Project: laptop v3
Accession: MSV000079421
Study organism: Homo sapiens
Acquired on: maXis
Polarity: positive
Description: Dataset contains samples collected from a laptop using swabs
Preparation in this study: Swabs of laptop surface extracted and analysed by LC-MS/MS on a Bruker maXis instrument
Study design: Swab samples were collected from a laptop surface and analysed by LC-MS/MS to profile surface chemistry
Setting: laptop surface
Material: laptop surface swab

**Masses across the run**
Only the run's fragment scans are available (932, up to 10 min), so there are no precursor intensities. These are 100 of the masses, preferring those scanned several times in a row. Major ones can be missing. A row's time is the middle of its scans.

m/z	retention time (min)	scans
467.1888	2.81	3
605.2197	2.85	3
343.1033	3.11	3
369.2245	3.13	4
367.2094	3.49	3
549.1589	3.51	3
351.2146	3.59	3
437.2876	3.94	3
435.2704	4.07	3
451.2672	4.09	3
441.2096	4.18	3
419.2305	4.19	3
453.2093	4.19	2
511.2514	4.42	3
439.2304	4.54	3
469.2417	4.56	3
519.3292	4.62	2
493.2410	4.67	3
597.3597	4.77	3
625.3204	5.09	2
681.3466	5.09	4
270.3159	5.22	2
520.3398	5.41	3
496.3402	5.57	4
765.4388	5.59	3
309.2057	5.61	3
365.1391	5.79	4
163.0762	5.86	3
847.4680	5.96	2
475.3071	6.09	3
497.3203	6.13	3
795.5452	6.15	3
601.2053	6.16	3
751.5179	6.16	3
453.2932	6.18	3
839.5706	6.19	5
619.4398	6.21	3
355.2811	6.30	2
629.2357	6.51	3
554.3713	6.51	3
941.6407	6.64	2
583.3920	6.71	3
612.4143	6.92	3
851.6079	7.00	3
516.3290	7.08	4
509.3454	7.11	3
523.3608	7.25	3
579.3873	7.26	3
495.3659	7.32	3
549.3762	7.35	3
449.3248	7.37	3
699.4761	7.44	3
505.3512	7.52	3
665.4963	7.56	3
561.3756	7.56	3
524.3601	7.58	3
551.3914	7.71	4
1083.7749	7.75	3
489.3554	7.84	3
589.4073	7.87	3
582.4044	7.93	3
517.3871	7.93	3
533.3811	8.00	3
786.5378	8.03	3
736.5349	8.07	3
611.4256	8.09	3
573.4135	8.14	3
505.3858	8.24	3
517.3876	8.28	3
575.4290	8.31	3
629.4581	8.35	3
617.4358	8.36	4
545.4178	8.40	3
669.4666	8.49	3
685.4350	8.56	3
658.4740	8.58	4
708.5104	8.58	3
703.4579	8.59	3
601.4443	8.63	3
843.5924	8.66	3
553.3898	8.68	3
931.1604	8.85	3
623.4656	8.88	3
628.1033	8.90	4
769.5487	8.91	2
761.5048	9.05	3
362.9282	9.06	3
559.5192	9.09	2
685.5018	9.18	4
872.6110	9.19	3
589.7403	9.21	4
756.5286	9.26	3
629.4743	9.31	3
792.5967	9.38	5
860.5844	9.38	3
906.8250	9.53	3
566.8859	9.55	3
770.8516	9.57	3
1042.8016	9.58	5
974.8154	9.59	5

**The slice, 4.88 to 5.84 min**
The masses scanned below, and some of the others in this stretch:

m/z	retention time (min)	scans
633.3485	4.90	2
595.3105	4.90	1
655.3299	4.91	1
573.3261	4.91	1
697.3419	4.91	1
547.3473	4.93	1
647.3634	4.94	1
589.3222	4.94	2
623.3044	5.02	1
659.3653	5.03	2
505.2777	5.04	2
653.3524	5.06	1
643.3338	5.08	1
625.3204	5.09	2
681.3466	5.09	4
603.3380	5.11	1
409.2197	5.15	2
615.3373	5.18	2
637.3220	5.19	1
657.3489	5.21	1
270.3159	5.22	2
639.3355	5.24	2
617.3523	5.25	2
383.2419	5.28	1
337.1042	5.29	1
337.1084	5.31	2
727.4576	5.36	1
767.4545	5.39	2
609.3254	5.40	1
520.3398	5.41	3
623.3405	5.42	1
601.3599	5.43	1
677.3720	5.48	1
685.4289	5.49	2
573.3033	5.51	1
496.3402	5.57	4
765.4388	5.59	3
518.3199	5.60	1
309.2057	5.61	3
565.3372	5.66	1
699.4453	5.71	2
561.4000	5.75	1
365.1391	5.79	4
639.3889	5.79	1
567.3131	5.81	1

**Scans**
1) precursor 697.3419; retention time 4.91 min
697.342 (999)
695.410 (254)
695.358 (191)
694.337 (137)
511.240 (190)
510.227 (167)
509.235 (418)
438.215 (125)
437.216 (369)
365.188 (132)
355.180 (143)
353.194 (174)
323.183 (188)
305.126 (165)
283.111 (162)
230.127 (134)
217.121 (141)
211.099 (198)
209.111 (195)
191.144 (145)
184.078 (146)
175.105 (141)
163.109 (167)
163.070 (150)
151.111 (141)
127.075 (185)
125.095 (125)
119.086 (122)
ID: Low-mass fragments fit 119.086 C9H11+.

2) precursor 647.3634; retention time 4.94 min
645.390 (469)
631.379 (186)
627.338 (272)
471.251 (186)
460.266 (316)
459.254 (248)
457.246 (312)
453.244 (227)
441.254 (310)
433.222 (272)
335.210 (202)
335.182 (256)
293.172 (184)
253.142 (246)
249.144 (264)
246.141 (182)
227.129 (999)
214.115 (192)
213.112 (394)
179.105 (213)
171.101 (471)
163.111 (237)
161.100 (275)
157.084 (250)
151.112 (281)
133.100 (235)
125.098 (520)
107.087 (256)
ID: Tentative composition C32H55O13+.

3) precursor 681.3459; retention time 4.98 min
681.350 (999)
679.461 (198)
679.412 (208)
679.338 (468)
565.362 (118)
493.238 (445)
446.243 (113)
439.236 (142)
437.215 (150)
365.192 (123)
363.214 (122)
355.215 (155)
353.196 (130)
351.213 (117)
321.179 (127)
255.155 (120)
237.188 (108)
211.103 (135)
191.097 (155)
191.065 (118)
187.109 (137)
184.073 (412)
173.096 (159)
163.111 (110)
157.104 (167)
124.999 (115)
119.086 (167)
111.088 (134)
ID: Low-mass fragments fit 119.086 C9H11+.

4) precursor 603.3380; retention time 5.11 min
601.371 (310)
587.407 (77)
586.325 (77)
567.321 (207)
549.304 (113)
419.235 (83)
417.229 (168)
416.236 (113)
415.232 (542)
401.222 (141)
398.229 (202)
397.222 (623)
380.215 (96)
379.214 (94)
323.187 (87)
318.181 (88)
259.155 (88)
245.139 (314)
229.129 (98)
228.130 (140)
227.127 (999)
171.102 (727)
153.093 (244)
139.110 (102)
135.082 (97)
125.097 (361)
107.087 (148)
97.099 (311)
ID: Tentative composition C30H51O12+.
Peak formulas, by exact mass: m/z 125.097 C8H13O+; m/z 171.102 C9H15O3+; m/z 227.127 C12H19O4+; m/z 245.139 C12H21O5+; m/z 259.155 C13H23O5+; m/z 323.187 C18H27O5+; m/z 397.222 C21H33O7+; m/z 398.229 C21H34O7+•; m/z 415.232 C21H35O8+ (C9H16O4 lost); m/z 549.304 C30H45O9+ (3 H2O lost)

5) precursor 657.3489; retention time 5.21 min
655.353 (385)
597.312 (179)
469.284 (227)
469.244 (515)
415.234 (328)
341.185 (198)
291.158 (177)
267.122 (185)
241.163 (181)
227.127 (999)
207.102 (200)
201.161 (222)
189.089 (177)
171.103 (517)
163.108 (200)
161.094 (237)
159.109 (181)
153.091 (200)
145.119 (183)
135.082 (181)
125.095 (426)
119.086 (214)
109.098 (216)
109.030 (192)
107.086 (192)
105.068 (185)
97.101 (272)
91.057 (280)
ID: Low-mass fragments fit 119.086 C9H11+, 107.086 C8H11+, 97.101 C7H13+.

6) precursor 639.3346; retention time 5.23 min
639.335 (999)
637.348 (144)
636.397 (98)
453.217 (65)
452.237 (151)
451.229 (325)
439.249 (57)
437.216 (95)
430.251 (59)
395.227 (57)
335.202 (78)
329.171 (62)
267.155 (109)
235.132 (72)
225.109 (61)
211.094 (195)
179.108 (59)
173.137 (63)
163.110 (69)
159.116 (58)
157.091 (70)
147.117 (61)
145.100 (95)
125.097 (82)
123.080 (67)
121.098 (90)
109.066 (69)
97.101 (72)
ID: Tentative composition C31H52NaO12+. This ion alone may not settle the call. (p = 0.79).
Peak formulas, by exact mass: m/z 97.101 C7H13+; m/z 123.080 C8H11O+; m/z 125.097 C8H13O+; m/z 145.100 C11H13+; m/z 147.117 C11H15+; m/z 159.116 C12H15+; m/z 163.110 C9H16NaO+; m/z 211.094 C9H16NaO4+; m/z 225.109 C10H18NaO4+; m/z 235.132 C14H19O3+; m/z 267.155 C13H24NaO4+; m/z 329.171 C18H26NaO4+; m/z 335.202 C23H27O2+; m/z 395.227 C18H35O9+; m/z 451.229 C22H36NaO8+ (C9H16O4 lost); m/z 452.237 C22H37NaO8+•; m/z 639.335 C31H52NaO12+ (precursor)

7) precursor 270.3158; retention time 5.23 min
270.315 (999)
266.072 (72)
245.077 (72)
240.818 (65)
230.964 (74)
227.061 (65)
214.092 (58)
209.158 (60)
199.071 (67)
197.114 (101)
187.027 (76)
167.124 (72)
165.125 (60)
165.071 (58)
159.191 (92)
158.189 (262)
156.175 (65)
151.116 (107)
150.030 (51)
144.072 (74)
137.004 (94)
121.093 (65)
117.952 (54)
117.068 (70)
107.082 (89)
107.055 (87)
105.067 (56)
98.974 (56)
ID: Ion formula C18H40N+; adduct and structure open.

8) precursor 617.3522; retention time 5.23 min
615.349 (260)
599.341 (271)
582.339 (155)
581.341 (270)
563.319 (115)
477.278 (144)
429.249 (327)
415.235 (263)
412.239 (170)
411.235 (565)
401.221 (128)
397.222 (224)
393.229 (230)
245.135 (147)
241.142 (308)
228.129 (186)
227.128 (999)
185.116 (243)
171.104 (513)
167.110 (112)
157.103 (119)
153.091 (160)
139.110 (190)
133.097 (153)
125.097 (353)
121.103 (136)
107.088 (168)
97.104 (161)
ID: Tentative composition C31H53O12+.
Peak formulas, by exact mass: m/z 125.097 C8H13O+; m/z 153.091 C9H13O2+; m/z 185.116 C10H17O3+; m/z 227.128 C12H19O4+; m/z 241.142 C13H21O4+; m/z 393.229 C22H33O6+; m/z 397.222 C21H33O7+; m/z 411.235 C22H35O7+; m/z 415.235 C21H35O8+; m/z 429.249 C22H37O8+ (C9H16O4 lost); m/z 563.319 C31H47O9+ (3 H2O lost); m/z 582.339 C31H50O10+•; m/z 599.341 C31H51O11+ (H2O lost)

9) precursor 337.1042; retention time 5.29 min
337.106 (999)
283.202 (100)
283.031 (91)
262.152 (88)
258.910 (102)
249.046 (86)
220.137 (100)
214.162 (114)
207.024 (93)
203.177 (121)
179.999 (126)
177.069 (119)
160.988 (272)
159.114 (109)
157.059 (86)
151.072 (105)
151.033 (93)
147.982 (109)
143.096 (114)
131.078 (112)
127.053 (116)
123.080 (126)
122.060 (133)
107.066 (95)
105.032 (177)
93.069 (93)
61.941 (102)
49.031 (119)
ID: Tentative composition C18H18NaO5+. This ion alone may not settle the call.

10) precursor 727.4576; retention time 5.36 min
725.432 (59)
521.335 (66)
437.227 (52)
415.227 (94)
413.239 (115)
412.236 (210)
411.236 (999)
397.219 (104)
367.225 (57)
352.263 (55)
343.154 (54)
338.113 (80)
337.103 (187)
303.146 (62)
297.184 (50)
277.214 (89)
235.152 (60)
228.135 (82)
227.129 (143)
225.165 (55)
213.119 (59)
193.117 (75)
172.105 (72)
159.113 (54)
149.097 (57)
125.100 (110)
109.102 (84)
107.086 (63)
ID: Low-mass fragments fit 149.097 C10H13O+, 109.102 C8H13+, 107.086 C8H11+.

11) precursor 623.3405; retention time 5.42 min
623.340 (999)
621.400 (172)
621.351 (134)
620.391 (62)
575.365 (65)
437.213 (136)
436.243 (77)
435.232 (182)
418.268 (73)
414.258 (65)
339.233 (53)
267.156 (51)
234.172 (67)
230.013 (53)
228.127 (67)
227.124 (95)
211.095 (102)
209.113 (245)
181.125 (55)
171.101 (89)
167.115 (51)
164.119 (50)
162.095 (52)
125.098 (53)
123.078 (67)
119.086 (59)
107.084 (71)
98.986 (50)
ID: Tentative composition C31H52NaO11+.

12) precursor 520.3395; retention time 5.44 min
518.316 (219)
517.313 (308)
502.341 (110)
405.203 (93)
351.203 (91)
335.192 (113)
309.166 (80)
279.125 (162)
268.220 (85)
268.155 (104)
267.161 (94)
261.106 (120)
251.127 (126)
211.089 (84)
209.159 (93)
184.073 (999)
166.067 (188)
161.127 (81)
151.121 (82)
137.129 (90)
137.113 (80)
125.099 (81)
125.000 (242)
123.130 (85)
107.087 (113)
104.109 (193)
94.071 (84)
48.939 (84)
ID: Tentatively the lipid LPC 18:2 (C26H50NO7P, [M+H]+).

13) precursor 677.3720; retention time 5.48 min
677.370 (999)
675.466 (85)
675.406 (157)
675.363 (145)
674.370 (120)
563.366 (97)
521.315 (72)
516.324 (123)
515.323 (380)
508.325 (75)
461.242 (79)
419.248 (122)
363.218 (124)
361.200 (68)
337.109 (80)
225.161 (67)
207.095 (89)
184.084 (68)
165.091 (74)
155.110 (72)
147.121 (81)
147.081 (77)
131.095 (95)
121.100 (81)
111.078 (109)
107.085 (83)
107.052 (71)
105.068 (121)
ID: Tentative composition C31H58NaO14+.

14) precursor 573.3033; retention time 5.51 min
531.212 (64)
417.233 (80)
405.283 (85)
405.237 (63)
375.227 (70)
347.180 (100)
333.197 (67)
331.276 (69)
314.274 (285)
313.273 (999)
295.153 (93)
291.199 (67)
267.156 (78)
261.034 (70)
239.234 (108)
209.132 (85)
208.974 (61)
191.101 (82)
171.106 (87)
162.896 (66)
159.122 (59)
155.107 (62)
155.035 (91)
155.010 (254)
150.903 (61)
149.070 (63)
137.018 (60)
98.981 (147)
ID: Likely the lipid LPI 16:0 (C25H49O12P, [M+H]+). (p = 0.72).
Peak formulas, by exact mass: m/z 155.010 C3H8O5P+; m/z 155.107 C9H15O2+; m/z 209.132 C16H17+; m/z 295.153 C16H23O5+; m/z 313.273 C19H37O3+; m/z 405.283 C21H41O7+ (C4H9O5P lost)

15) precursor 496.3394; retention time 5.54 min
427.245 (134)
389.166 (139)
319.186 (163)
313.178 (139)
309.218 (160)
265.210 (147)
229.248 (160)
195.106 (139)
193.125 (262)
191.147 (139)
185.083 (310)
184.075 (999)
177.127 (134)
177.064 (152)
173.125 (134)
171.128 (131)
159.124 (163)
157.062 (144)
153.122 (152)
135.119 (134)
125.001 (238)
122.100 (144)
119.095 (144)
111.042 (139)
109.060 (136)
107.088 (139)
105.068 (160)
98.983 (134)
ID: Tentative composition C24H51NO7P+.

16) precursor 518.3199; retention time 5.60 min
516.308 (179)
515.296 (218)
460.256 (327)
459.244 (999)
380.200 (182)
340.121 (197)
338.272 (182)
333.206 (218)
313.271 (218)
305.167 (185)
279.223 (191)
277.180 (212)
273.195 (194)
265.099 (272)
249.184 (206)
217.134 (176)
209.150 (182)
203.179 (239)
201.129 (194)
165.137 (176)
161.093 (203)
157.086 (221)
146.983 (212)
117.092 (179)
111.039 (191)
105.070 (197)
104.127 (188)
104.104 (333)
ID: Ion formula C24H50NNaO7P+; adduct and structure open. A better scan would help confirm this.

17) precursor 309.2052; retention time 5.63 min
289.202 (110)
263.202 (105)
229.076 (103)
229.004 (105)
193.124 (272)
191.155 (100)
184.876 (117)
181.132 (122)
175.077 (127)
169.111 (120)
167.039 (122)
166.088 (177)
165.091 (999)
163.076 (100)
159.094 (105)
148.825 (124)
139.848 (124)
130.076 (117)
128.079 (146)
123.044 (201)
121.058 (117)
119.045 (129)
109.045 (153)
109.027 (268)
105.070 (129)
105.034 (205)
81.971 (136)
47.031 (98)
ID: Ion formula C18H29O4+; adduct and structure open. A better scan would help confirm this. Much of the strong signal is not assigned to this ion.

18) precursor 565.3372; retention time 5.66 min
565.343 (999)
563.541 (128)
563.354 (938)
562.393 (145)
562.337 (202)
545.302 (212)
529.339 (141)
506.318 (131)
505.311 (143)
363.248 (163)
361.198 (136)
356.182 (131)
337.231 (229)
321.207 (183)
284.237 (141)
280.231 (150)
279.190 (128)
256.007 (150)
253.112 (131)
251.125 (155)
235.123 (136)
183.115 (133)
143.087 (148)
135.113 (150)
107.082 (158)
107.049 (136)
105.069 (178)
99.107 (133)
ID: Low-mass fragments fit 135.113 C5H15N2O2+, 107.049 C7H7O+, 105.069 C8H9+.

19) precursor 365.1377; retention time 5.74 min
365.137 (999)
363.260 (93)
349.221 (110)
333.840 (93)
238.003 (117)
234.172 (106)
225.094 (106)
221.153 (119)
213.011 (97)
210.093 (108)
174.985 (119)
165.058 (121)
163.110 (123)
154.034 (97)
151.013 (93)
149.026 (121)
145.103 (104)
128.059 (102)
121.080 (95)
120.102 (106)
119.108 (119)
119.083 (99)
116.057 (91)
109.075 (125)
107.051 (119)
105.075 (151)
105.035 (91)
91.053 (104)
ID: Tentative composition C20H22NaO5+. This ion alone may not settle the call.

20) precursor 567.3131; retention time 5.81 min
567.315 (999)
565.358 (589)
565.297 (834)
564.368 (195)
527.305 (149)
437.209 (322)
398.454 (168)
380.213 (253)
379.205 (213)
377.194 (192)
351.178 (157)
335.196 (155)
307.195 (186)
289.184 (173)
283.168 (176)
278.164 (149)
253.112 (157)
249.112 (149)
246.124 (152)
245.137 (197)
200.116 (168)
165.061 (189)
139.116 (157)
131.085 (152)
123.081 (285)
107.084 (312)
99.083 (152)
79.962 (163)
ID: Low-mass fragments fit 131.085 C10H11+, 123.081 C8H11O+.

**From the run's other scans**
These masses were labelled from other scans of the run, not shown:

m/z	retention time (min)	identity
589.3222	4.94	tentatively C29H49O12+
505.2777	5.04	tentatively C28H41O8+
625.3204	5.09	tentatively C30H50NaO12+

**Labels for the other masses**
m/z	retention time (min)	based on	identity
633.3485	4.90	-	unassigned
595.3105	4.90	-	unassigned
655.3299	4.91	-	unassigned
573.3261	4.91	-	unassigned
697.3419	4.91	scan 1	unassigned
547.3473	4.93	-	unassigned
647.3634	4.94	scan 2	tentatively C32H55O13+
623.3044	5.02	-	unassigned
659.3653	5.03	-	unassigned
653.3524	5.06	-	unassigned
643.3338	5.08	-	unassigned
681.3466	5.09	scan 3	unassigned
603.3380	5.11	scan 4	tentatively C30H51O12+
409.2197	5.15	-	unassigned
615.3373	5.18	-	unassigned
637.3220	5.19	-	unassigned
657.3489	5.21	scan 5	unassigned
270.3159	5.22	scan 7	probably C18H40N+
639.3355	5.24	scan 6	tentatively C31H52NaO12+
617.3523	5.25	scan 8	tentatively C31H53O12+
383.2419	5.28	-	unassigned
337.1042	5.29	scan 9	tentatively C18H18NaO5+
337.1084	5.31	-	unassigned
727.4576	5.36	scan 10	unassigned
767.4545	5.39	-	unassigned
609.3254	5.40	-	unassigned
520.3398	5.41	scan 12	tentatively LPC 18:2, C26H50NO7P [M+H]+
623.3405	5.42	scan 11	tentatively C31H52NaO11+
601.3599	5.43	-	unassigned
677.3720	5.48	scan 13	tentatively C31H58NaO14+
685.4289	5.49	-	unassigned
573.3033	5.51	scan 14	likely LPI 16:0, C25H49O12P [M+H]+
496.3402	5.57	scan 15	tentatively C24H51NO7P+
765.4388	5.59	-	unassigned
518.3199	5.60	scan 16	probably C24H50NNaO7P+
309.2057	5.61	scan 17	probably C18H29O4+ (the spectrum may be mixed)
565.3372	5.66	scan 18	unassigned
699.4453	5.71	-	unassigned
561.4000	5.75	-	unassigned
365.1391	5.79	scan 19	tentatively C20H22NaO5+
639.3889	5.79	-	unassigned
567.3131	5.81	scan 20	unassigned